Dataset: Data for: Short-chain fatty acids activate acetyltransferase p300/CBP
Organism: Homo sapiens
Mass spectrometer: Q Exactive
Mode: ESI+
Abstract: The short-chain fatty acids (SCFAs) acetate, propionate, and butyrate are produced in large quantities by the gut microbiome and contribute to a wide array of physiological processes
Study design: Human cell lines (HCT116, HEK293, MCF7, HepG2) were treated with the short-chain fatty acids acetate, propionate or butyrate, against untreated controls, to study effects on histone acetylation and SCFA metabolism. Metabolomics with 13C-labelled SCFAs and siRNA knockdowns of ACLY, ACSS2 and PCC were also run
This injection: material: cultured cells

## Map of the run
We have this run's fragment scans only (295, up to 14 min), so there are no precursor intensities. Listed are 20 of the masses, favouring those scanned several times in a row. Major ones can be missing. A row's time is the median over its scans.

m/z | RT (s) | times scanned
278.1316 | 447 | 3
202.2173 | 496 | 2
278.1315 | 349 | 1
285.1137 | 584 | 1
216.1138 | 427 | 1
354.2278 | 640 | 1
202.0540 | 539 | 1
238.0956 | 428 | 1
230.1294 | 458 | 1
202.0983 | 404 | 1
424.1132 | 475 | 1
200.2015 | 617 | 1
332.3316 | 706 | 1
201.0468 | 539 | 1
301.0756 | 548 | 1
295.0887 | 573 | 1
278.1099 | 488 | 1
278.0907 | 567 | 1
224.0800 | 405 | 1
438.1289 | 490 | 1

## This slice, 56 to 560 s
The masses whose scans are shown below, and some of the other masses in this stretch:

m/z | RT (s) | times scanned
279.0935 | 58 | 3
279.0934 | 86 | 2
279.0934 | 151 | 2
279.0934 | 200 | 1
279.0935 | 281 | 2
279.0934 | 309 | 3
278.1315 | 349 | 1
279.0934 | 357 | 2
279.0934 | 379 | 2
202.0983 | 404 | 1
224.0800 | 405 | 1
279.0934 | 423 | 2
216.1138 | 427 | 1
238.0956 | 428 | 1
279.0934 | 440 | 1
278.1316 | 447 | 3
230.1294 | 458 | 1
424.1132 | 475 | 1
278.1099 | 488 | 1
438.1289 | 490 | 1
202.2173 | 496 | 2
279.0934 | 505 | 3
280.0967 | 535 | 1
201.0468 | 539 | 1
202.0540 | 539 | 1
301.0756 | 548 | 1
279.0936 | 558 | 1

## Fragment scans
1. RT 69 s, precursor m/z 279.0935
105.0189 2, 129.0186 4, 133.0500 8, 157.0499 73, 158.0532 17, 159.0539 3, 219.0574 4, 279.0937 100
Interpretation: Tentative composition C18H16OP+.

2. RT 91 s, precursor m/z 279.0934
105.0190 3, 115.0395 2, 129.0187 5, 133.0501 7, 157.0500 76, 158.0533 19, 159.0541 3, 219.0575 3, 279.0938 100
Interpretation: Tentative composition C18H16OP+.

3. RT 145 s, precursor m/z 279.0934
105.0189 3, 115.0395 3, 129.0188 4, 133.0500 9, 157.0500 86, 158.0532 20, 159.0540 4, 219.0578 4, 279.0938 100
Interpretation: Tentative composition C18H16OP+. Some main peaks are unassigned, so the spectrum may be mixed.

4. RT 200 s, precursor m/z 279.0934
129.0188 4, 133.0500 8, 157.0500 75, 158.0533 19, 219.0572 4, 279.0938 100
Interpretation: Tentative composition C18H16OP+.

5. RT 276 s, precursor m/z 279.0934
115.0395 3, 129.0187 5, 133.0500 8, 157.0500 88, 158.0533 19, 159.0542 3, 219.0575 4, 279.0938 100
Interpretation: Tentative composition C18H16OP+. Some main peaks are unassigned, so the spectrum may be mixed.

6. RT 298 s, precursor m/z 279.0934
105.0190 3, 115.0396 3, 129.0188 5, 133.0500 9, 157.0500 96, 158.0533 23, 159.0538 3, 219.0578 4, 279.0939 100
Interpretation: Tentative composition C18H16OP+. Some main peaks are unassigned, so the spectrum may be mixed.

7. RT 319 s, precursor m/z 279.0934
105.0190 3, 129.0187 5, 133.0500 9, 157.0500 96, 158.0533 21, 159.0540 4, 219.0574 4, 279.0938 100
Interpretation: Tentative composition C18H16OP+. Some main peaks are unassigned, so the spectrum may be mixed.

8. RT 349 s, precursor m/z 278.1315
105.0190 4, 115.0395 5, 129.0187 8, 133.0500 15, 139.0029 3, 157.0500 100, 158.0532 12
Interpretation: Likely Triethyl citrate, CCOC(=O)CC(O)(CC(=O)OCC)C(=O)OCC (C12H20O7, [M+H]+). The selected precursor is its M+1 isotope peak.

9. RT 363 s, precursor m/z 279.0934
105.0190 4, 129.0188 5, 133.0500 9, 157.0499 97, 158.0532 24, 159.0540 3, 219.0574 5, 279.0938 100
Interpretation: Tentative composition C18H16OP+. Some main peaks are unassigned, so the spectrum may be mixed.

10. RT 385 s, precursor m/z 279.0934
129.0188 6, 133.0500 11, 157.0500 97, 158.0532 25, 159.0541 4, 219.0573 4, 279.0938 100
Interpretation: Tentative composition C18H16OP+. Some main peaks are unassigned, so the spectrum may be mixed.

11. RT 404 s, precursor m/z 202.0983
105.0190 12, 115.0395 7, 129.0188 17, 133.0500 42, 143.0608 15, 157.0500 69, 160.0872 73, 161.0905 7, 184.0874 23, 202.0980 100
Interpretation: Precursor loses H2O to 184.0874, C2H2O to 160.0872. Small ions: 160.0872 C9H10N3+, 143.0608 C9H7N2+.

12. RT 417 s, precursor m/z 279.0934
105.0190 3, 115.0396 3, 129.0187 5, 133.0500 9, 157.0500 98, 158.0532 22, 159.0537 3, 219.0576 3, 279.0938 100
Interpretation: Tentative composition C18H16OP+. Some main peaks are unassigned, so the spectrum may be mixed.

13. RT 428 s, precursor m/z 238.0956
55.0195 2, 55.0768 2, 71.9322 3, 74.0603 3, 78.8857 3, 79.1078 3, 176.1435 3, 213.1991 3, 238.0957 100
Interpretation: Composition C12H13N3NaO+; not identified further. This ion alone may not settle the call.

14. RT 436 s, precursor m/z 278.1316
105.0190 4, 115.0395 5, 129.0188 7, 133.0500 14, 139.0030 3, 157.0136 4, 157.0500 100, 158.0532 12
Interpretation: [M+H]+ of C12H20O7; best candidate, uncertain: Triethyl citrate, CCOC(=O)CC(O)(CC(=O)OCC)C(=O)OCC. The selected precursor is its M+1 isotope peak.

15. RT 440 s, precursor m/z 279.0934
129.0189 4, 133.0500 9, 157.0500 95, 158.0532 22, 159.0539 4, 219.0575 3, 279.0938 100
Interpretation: Tentative composition C18H16OP+. Some main peaks are unassigned, so the spectrum may be mixed.

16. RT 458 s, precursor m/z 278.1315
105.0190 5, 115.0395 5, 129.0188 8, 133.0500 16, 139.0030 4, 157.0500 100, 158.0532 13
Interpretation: [M+H]+ of C12H20O7; best candidate, uncertain: Triethyl citrate, CCOC(=O)CC(O)(CC(=O)OCC)C(=O)OCC. The selected precursor is its M+1 isotope peak.

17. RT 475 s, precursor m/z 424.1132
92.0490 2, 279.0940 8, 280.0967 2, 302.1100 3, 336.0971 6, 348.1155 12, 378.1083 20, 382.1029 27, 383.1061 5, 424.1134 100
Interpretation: C23H23NO3PS+; most likely C23H22NO3PS as [M+H]+. No structure assigned.
Chance of each structure for C23H22NO3PS [M+H]+:
  22% CC(=O)SCC(N=P(c1ccccc1)(c1ccccc1)c1ccccc1)C(=O)O (in silico)
  78% something else
Peak assignments:
  424.1134 C23H23NO3PS+ precursor
  92.0490 C6H6N+

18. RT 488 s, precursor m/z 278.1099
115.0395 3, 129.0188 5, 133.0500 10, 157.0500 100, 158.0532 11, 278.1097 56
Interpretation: Unassigned.

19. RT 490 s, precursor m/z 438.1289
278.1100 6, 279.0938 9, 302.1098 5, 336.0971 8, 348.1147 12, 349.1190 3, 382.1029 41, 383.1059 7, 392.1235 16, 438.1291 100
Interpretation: C24H25NO3PS+; most likely C24H24NO3PS as [M+H]+. No structure assigned.

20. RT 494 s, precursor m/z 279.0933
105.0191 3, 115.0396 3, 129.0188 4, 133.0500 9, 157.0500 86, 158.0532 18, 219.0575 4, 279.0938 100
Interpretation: Tentative composition C18H16OP+. Some main peaks are unassigned, so the spectrum may be mixed.

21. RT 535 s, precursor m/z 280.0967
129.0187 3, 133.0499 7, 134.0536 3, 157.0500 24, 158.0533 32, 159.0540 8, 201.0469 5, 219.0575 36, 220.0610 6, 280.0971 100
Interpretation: Not annotated.

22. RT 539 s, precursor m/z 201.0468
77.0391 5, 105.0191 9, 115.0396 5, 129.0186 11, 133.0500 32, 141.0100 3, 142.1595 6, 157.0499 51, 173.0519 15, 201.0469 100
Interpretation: Tentative composition C12H10OP+. A better scan would help confirm this.

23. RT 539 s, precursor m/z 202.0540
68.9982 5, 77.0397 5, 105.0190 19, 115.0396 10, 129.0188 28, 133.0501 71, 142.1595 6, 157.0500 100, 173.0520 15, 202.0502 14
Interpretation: Small ions: 115.0396 C5H7O3+.

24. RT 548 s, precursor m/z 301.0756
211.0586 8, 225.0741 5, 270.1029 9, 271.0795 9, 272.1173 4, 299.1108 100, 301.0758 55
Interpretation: Tentative composition C18H15NaOP+. This ion alone may not settle the call. Some main peaks are unassigned, so the spectrum may be mixed.

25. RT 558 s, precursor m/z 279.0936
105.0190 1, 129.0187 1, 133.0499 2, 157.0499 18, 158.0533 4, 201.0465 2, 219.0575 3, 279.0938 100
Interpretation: Tentative composition C18H16OP+.

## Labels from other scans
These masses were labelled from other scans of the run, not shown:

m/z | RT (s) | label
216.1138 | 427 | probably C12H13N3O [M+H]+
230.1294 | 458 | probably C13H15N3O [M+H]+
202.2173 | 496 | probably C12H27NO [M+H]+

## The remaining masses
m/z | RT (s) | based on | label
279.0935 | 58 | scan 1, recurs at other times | tentatively C18H16OP+ (perhaps background, or a peak's tail)
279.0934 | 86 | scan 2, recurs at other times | tentatively C18H16OP+ (perhaps background, or a peak's tail)
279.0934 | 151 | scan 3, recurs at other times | tentatively C18H16OP+ (the spectrum may be mixed) (perhaps background, or a peak's tail)
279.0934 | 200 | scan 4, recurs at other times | tentatively C18H16OP+ (perhaps background, or a peak's tail)
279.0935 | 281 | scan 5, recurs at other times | tentatively C18H16OP+ (the spectrum may be mixed) (perhaps background, or a peak's tail)
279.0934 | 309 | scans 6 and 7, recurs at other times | tentatively C18H16OP+ (the spectrum may be mixed) (perhaps background, or a peak's tail)
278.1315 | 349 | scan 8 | perhaps an isotope peak of C12H21O7+
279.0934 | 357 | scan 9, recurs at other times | tentatively C18H16OP+ (the spectrum may be mixed) (perhaps background, or a peak's tail)
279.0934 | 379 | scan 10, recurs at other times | tentatively C18H16OP+ (the spectrum may be mixed) (perhaps background, or a peak's tail)
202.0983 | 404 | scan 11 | unassigned
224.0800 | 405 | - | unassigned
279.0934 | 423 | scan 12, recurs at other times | tentatively C18H16OP+ (the spectrum may be mixed) (perhaps background, or a peak's tail)
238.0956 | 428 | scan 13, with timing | probably [M+Na]+ of the molecule that gives 216.1138 (C12H13N3O)
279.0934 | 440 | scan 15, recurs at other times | tentatively C18H16OP+ (the spectrum may be mixed) (perhaps background, or a peak's tail)
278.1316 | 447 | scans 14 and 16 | perhaps an isotope peak of C12H21O7+
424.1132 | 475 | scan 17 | probably C23H22NO3PS [M+H]+
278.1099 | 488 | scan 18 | unassigned
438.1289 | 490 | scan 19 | probably C24H24NO3PS [M+H]+
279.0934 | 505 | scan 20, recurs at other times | tentatively C18H16OP+ (the spectrum may be mixed) (perhaps background, or a peak's tail)
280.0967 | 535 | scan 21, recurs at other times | unassigned (perhaps background, or a peak's tail)
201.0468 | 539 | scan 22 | tentatively C12H10OP+
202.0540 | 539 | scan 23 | unassigned
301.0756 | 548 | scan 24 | tentatively C18H15NaOP+ (the spectrum may be mixed)
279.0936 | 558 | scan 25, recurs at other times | tentatively C18H16OP+ (perhaps background, or a peak's tail)

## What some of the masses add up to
- At 427 s, 2 masses probably come from one molecule, C12H13N3O: 216.1138 [M+H]+ and 238.0956 [M+Na]+.